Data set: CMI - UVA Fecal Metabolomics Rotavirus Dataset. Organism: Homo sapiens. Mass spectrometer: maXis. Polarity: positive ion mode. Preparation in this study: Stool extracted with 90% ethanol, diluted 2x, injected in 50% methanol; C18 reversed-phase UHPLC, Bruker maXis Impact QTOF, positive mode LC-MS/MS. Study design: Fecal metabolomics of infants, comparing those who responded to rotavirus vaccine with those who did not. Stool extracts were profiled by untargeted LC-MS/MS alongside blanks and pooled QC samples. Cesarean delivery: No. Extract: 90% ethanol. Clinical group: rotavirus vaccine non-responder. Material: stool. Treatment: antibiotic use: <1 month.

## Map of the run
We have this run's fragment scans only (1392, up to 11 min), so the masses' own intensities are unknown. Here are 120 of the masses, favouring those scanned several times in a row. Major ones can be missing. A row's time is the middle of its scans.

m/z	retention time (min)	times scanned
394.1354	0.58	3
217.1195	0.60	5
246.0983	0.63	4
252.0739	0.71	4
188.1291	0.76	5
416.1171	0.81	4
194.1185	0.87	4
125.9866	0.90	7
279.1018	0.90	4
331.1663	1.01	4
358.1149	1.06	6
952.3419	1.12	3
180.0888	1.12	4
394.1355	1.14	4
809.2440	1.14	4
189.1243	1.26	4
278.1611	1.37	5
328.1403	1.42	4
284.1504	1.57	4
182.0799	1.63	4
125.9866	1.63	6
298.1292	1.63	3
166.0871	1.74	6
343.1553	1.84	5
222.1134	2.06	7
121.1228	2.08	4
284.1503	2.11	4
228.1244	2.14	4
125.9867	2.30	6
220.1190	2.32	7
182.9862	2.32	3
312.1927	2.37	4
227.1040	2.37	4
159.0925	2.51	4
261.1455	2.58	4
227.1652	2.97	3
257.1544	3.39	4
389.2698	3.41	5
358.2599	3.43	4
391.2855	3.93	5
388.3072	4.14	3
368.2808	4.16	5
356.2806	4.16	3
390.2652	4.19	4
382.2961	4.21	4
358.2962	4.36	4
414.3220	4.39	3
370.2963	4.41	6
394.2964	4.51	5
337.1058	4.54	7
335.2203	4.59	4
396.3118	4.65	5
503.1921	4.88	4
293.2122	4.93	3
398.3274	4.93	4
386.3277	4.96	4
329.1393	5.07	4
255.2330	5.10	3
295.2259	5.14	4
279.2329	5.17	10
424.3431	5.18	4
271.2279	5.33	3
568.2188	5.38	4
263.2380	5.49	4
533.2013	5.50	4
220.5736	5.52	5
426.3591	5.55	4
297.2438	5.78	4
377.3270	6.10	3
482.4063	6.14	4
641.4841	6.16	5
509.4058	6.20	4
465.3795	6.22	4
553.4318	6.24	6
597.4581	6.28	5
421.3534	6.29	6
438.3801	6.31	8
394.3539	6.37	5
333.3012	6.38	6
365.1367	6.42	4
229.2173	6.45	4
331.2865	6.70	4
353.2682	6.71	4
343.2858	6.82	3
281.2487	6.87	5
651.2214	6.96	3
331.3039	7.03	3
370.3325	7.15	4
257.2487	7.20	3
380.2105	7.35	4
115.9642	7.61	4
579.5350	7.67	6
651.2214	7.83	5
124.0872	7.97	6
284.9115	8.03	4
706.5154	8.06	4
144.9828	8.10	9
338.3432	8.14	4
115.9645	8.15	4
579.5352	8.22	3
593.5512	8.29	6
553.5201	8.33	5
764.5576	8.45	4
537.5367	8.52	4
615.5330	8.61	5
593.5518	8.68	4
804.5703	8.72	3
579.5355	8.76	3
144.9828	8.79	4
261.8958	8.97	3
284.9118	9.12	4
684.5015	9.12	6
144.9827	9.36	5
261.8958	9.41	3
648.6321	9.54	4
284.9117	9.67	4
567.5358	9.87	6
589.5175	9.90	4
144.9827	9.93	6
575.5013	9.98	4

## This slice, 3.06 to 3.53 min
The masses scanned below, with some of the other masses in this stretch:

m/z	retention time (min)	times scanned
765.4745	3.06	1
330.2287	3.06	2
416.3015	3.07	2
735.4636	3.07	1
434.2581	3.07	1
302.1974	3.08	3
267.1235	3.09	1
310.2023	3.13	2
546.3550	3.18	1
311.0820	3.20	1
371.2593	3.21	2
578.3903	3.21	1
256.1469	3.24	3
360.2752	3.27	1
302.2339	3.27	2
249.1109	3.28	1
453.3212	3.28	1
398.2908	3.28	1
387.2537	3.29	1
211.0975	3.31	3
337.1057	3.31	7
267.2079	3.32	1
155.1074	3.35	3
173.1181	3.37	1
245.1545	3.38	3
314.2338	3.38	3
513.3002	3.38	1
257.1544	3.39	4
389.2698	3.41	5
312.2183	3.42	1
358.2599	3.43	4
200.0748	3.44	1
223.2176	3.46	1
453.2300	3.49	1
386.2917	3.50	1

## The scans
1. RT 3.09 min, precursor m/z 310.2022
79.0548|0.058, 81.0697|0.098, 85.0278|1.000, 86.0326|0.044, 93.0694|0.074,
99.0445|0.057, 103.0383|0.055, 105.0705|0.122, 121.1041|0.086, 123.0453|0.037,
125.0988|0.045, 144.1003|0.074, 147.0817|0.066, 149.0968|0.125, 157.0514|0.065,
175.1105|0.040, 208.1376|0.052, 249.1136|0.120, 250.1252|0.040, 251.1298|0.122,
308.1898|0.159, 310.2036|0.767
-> The ion is C17H28NO4+. This scan alone may not settle the call. (p = 0.97).
Annotated peaks: 310.2036: precursor; 149.0968: C10H13O+ (loss of C7H15NO3); 147.0817: C10H11O+ (loss of C7H17NO3); 105.0705: C8H9+; 103.0383: C4H7O3+; 99.0445: C5H7O2+; 93.0694: C7H9+; 85.0278: C4H5O2+; 81.0697: C6H9+; 79.0548: C6H7+

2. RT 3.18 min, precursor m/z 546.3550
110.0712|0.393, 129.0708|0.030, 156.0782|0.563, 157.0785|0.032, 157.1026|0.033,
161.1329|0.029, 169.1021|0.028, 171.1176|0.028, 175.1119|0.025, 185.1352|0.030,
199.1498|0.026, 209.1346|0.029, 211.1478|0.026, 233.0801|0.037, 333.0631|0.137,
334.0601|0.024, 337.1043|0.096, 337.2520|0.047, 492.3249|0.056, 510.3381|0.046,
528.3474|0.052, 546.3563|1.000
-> Tentative: His-CA (C30H47N3O6, [M+H]+), C1(O)CC2CC(O)CCC2(C)C2CC(O)C3(C)C(C(C)CCC(=O)NC(Cc4c[nH]cn4)C(=O)O)CCC3C12, or a close isomer. Ambiguous: His-bMCA (CC(CCC(=O)NC(Cc1c[nH]cn1)C(=O)O)C1CCC2C3C(O)C(O)C4CC(O)CCC4(C)C3CCC12C) fits too.
Annotated peaks: 546.3563: precursor; 492.3249: C30H42N3O3+ (loss of 3 H2O); 211.1478: C16H19+; 171.1176: C13H15+; 157.1026: C12H13+; 110.0712: C5H8N3+

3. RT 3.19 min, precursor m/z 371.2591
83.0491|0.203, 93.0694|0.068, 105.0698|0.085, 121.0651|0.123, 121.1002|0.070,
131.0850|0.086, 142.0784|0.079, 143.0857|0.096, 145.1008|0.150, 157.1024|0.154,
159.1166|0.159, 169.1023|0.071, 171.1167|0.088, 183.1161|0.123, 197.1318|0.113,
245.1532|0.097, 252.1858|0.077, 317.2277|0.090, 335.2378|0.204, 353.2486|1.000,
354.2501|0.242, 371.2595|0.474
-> The ion is C24H35O3+. (p = 1.00). Likely class: Steroids and steroid derivatives.
Annotated peaks: 371.2595: precursor; 353.2486: C24H33O2+ (loss of H2O); 335.2378: C24H31O+ (loss of 2 H2O); 317.2277: C24H29+ (loss of 3 H2O); 245.1532: C16H21O2+ (loss of C8H14O); 171.1167: C13H15+; 169.1023: C13H13+; 159.1166: C12H15+; 157.1024: C12H13+; 145.1008: C11H13+; 143.0857: C11H11+; 131.0850: C10H11+; 121.0651: C8H9O+; 105.0698: C8H9+; 93.0694: C7H9+; 83.0491: C5H7O+

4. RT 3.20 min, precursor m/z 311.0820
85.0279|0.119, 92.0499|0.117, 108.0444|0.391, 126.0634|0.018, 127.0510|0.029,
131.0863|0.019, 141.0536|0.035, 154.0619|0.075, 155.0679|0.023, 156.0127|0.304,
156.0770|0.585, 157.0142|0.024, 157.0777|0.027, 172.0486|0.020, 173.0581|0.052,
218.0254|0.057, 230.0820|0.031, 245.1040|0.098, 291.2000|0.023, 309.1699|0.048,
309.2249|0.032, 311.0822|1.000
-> [M+H]+ of C12H14N4O4S, probably Sulfadimethoxine, COc1cc(NS(=O)(=O)c2ccc(N)cc2)nc(OC)n1. (p = 0.77). Likely class: Benzene and substituted derivatives.
Ranked candidates for C12H14N4O4S [M+H]+: Sulfadimethoxine, COc1cc(NS(=O)(=O)c2ccc(N)cc2)nc(OC)n1: 77%; sulphamoprine, COc1cc(OC)nc(NS(=O)(=O)c2ccc(N)cc2)n1: 9%; Sulfadoxine, COc1ncnc(NS(=O)(=O)c2ccc(N)cc2)c1OC: 5%; something else: 9%
Annotated peaks: 311.0822: precursor; 245.1040: C12H13N4O2+ (loss of H2O2S); 156.0770: C6H10N3O2+ (*Nc1cc(OC)nc(OC)n1); 156.0127: C6H6NO2S+ (*S(=O)(=O)c1ccc(N)cc1); 154.0619: C6H8N3O2+ (*Nc1cc(OC)nc(OC)n1); 127.0510: C5H7N2O2+ (loss of C7H8N2O2S); 108.0444: C6H6NO+; 92.0499: C6H6N+ (*c1ccc(N)cc1); 85.0279: C4H5O2+

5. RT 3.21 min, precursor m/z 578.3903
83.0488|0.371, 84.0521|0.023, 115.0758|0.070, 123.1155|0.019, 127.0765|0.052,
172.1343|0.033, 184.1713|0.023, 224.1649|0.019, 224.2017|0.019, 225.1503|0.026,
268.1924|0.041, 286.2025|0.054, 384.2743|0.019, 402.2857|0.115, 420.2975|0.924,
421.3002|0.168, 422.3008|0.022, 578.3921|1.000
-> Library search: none. Formula: undetermined. By mass alone: 127.0765 C7H11O2+, 115.0758 C6H11O2+.

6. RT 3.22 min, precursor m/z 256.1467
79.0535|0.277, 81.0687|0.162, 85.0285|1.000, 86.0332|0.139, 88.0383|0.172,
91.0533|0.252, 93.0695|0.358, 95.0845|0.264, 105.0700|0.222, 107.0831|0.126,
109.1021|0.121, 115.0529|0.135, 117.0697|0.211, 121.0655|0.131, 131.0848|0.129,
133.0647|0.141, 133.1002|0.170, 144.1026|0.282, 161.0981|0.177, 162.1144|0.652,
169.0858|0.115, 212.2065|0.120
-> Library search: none. Formula: undetermined. By mass alone: 121.0655 C8H9O+, 109.1021 C8H13+, 105.0700 C8H9+, 93.0695 C7H9+.

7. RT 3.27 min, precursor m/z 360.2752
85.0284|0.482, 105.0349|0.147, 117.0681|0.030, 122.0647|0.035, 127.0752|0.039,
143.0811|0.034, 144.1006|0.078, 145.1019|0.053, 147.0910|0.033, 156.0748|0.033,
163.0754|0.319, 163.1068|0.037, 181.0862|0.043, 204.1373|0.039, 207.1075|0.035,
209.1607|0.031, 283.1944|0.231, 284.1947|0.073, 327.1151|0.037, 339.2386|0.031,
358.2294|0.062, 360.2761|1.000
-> Ion formula probably C19H38NO5+. (p = 0.79). Likely class: Fatty Acyls.
Annotated peaks: 360.2761: precursor; 181.0862: C10H13O3+; 163.0754: C10H11O2+; 145.1019: C11H13+; 127.0752: C7H11O2+; 85.0284: C4H5O2+

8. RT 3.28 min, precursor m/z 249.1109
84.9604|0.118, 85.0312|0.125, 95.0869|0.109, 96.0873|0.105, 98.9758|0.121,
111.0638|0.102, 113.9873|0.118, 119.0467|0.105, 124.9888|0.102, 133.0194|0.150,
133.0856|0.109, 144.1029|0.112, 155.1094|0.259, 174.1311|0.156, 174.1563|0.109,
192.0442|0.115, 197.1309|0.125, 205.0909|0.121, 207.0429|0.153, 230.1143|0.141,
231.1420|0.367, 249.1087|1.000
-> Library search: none. Formula: undetermined. By mass alone: 144.1029 C7H14NO2+.

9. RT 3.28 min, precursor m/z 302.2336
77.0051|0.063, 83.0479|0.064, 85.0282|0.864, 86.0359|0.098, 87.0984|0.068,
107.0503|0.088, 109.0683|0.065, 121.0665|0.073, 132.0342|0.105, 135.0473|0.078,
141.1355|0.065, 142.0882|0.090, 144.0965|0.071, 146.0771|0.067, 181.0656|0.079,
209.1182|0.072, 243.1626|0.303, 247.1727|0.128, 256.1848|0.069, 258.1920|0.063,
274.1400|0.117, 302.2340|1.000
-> Ion formula probably C16H32NO4+. (p = 0.80). Likely class: Fatty Acyls.
Annotated peaks: 302.2340: precursor; 107.0503: C7H7O+; 85.0282: C4H5O2+

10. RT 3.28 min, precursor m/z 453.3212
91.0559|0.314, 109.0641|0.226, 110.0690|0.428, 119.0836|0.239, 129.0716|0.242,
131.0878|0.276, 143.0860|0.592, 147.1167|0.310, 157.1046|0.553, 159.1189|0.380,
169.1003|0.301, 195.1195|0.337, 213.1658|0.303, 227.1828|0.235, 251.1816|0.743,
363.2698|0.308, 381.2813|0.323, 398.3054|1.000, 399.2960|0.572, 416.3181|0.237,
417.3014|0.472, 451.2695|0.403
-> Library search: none. Formula: undetermined. By mass alone: 147.1167 C11H15+, 143.0860 C11H11+.

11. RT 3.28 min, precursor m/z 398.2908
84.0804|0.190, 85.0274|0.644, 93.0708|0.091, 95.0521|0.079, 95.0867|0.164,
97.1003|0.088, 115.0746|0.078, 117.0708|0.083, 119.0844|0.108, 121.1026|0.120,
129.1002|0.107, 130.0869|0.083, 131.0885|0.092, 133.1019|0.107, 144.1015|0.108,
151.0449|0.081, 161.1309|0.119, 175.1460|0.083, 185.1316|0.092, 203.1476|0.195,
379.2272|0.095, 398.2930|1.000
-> Fragments are those of a acylcarnitine. Mass fits CAR 15:2;O, C22H39NO5, as [M+H]+.
Annotated peaks: 398.2930: precursor; 144.1015: C7H14NO2+; 133.1019: C10H13+; 130.0869: C6H12NO2+; 117.0708: C9H9+; 95.0867: C7H11+; 93.0708: C7H9+; 84.0804: C5H10N+

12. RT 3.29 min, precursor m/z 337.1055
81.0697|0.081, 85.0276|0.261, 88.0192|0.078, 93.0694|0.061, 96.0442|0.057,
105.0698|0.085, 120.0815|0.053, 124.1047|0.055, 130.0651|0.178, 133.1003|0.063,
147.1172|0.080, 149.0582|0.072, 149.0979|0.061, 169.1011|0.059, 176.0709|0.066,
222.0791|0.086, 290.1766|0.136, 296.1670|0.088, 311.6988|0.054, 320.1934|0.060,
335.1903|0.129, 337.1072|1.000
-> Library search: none. Formula: undetermined. By mass alone: 169.1011 C13H13+, 147.1172 C11H15+, 130.0651 C9H8N+, 120.0815 C8H10N+, 105.0698 C8H9+, 93.0694 C7H9+, 81.0697 C6H9+. Often a marker: 130.0651 (indole methylene), 120.0815 (phenylalanine immonium); isomers are possible.

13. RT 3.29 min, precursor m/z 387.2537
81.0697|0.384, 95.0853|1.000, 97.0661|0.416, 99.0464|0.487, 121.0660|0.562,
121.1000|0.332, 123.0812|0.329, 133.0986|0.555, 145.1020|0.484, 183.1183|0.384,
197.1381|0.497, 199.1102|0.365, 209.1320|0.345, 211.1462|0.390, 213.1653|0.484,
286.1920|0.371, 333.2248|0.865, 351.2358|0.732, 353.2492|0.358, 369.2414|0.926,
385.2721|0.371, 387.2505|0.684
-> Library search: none. Formula: undetermined. By mass alone: 145.1020 C11H13+, 123.0812 C8H11O+, 95.0853 C7H11+, 81.0697 C6H9+.

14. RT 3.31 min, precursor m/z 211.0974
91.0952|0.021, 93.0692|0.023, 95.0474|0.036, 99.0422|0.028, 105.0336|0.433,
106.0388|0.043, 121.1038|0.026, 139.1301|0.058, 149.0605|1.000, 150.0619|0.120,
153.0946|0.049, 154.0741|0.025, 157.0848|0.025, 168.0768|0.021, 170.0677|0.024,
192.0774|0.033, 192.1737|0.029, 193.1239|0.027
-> C11H15O4+; most likely C11H14O4 as [M+H]+. No structure assigned. This scan alone may not settle the call. (p = 0.84).
Ranked candidates for C11H14O4 [M+H]+: 2-(2-Hydroxyethoxy)ethyl benzoate, O=C(OCCOCCO)c1ccccc1: 31%; 2-(methoxymethoxy)ethyl benzoate, COCOCCOC(=O)c1ccccc1: 14%; something else: 55%
Annotated peaks: 149.0605: C9H9O2+ (loss of C2H6O2); 105.0336: C7H5O+ (loss of C4H10O3)

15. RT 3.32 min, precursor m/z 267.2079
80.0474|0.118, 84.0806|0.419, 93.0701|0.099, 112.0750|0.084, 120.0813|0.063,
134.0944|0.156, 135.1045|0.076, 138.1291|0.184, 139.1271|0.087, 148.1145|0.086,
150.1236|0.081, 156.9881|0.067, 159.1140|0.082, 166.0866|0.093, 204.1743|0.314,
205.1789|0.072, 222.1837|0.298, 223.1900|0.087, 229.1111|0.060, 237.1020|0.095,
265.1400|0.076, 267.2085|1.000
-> C15H27N2O2+; most likely C15H26N2O2 as [M+H]+. No structure assigned.

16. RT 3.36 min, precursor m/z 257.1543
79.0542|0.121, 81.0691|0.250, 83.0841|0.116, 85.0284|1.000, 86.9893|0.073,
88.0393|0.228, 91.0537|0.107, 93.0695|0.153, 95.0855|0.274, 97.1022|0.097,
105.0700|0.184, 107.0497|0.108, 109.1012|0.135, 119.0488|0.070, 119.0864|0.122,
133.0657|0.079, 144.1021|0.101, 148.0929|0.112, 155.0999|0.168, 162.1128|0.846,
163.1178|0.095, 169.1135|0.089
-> Ion formula probably C17H21O2+. This scan alone may not settle the call. (p = 0.90).
Annotated peaks: 133.0657: C9H9O+ (loss of C8H12O); 119.0864: C9H11+ (loss of C8H10O2); 119.0488: C8H7O+ (loss of C9H14O); 109.1012: C8H13+ (loss of C9H8O2); 107.0497: C7H7O+ (loss of C10H14O); 105.0700: C8H9+ (loss of C9H12O2); 97.1022: C7H13+ (loss of C10H8O2); 95.0855: C7H11+ (loss of C10H10O2); 93.0695: C7H9+ (loss of C10H12O2); 91.0537: C7H7+ (loss of C10H14O2); 85.0284: C4H5O2+ (loss of C13H16); 79.0542: C6H7+ (loss of C11H14O2)

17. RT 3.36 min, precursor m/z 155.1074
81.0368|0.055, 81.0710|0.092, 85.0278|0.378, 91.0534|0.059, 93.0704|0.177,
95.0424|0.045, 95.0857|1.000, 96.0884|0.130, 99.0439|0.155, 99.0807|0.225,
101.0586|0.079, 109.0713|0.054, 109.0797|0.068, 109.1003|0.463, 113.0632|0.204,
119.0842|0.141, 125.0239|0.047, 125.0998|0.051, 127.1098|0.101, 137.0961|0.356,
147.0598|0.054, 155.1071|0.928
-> C9H15O2+; most likely C9H14O2 as [M+H]+. No structure assigned. This scan alone may not settle the call. (p = 0.93).
Annotated peaks: 155.1071: precursor; 137.0961: C9H13O+ (loss of H2O); 99.0807: C6H11O+ (loss of C3H4O); 99.0439: C5H7O2+ (loss of C4H8); 95.0857: C7H11+ (loss of C2H4O2); 93.0704: C7H9+ (loss of C2H6O2); 85.0278: C4H5O2+ (loss of C5H10); 81.0710: C6H9+ (loss of C3H6O2)

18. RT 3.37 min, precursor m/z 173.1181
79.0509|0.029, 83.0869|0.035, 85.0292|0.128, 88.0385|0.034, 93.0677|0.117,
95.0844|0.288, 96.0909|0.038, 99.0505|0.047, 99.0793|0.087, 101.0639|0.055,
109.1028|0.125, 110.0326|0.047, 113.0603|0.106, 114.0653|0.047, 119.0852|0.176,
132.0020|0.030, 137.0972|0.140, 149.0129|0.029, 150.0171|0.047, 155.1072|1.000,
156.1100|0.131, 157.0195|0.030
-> C9H17O3+; most likely C9H16O3 as [M+H]+. No structure assigned. This scan alone may not settle the call. (p = 0.86).
Annotated peaks: 155.1072: C9H15O2+ (loss of H2O); 137.0972: C9H13O+ (loss of 2 H2O); 119.0852: C9H11+ (loss of 3 H2O); 113.0603: C6H9O2+ (loss of C3H8O); 85.0292: C4H5O2+ (loss of C5H12O)

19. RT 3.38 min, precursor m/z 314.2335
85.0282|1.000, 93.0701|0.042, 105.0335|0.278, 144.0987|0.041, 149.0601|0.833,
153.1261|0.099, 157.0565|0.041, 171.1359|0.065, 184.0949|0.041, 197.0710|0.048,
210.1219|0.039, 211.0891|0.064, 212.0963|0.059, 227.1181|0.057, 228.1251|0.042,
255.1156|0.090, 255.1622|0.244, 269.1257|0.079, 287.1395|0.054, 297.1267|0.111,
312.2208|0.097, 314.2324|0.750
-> The ion is C17H32NO4+. This scan alone may not settle the call. (p = 0.97).
Annotated peaks: 314.2324: precursor; 149.0601: C9H9O2+; 105.0335: C7H5O+; 93.0701: C7H9+; 85.0282: C4H5O2+

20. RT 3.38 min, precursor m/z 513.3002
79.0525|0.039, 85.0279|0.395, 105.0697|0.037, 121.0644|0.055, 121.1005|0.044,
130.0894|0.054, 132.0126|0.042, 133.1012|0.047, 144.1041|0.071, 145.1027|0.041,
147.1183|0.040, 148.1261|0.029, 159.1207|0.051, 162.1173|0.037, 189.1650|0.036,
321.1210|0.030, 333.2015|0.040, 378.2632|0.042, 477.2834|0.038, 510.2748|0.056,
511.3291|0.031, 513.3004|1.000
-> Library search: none. Formula: undetermined. By mass alone: 133.1012 C10H13+, 105.0697 C8H9+.

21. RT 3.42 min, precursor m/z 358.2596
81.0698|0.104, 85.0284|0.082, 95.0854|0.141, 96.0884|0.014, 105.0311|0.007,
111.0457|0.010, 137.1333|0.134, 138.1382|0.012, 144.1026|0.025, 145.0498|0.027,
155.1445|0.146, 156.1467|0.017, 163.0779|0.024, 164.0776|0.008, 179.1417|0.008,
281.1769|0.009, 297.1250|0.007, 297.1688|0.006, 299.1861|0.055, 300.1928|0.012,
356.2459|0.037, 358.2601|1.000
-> Level 3: CAR 12:1;O | C19H35NO5 | [M+H]+.
Annotated peaks: 358.2601: precursor; 299.1861: C16H27O5+ (loss of C3H9N); 281.1769: C16H25O4+; 145.0498: C6H9O4+; 144.1026: C7H14NO2+; 137.1333: C10H17+; 95.0854: C7H11+; 85.0284: C4H5O2+; 81.0698: C6H9+

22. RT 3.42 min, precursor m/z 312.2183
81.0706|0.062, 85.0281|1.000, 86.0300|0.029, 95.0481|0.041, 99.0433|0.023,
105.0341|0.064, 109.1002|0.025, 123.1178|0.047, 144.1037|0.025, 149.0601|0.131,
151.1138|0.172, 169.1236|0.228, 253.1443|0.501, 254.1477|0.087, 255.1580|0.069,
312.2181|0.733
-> Lipid: CAR 10:2 (C17H29NO4, [M+H]+). Double-bond position and branching are not determined.
Annotated peaks: 312.2181: precursor; 253.1443: C14H21O4+ (loss of C3H9N); 169.1236: C10H17O2+ (loss of C7H13NO2); 149.0601: C9H9O2+; 123.1178: C9H15+ (loss of C8H15NO4); 105.0341: C7H5O+; 85.0281: C4H5O2+; 81.0706: C6H9+

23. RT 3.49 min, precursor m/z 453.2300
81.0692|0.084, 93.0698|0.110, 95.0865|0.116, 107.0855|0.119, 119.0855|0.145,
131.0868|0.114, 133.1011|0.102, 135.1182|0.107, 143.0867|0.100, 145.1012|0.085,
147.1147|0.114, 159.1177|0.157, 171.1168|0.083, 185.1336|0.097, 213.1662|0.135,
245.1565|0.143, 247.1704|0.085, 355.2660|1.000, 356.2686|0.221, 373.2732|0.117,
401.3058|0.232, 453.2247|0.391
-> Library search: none. Formula: undetermined. Losses from the precursor: SO3 to 373.2732. By mass alone: 171.1168 C13H15+, 159.1177 C12H15+, 145.1012 C11H13+, 143.0867 C11H11+, 133.1011 C10H13+, 119.0855 C9H11+, 107.0855 C8H11+, 95.0865 C7H11+, 93.0698 C7H9+.

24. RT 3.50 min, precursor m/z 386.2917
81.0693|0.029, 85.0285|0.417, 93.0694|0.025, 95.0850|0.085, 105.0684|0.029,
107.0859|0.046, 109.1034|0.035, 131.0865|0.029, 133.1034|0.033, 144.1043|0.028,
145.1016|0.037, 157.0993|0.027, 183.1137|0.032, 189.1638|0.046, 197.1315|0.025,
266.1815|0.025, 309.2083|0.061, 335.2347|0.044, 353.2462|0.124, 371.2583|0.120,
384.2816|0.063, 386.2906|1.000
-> Ion formula probably C21H40NO5+. This scan alone may not settle the call. (p = 0.81).
Annotated peaks: 386.2906: precursor; 309.2083: C18H29O4+; 189.1638: C14H21+; 145.1016: C11H13+; 131.0865: C10H11+; 107.0859: C8H11+; 95.0850: C7H11+; 93.0694: C7H9+; 85.0285: C4H5O2+; 81.0693: C6H9+

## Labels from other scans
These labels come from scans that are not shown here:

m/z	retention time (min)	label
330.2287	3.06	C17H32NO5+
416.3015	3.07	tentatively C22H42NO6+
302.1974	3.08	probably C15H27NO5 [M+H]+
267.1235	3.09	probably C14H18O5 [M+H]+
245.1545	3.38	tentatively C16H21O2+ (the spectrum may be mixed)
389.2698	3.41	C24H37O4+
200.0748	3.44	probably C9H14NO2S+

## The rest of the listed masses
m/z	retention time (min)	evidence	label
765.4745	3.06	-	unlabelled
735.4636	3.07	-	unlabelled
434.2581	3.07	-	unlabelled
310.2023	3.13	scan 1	probably C17H28NO4+
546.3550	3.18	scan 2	tentatively His-CA or an isomer, C30H47N3O6 [M+H]+
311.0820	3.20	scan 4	likely Sulfadimethoxine, C12H14N4O4S [M+H]+, often an added standard
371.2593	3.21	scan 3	C24H35O3+
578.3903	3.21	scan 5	unlabelled
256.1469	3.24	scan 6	unlabelled
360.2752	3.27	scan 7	tentatively C19H38NO5+
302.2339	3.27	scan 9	tentatively C16H32NO4+
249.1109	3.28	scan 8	unlabelled
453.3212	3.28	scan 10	unlabelled
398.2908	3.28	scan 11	CAR 15:2;O, C22H39NO5 [M+H]+
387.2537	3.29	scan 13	unlabelled
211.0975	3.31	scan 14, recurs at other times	probably C11H14O4 [M+H]+ (perhaps background, or a peak's tail)
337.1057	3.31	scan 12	unlabelled
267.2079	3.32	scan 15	probably C15H26N2O2 [M+H]+
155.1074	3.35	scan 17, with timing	probably [M+H-H2O]+ of the molecule that gives 173.1181 (C9H16O3)
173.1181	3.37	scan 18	probably C9H16O3 [M+H]+
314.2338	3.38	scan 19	probably C17H32NO4+
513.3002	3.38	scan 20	unlabelled
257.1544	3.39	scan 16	tentatively C17H21O2+
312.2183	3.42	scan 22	CAR 10:2, C17H29NO4 [M+H]+
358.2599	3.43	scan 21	CAR 12:1;O, C19H35NO5 [M+H]+
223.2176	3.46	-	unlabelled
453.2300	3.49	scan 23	unlabelled
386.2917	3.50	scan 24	tentatively C21H40NO5+

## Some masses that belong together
- At 3.37 min, 2 masses probably come from one molecule, C9H16O3: 173.1181 [M+H]+ and 155.1074 [M+H-H2O]+.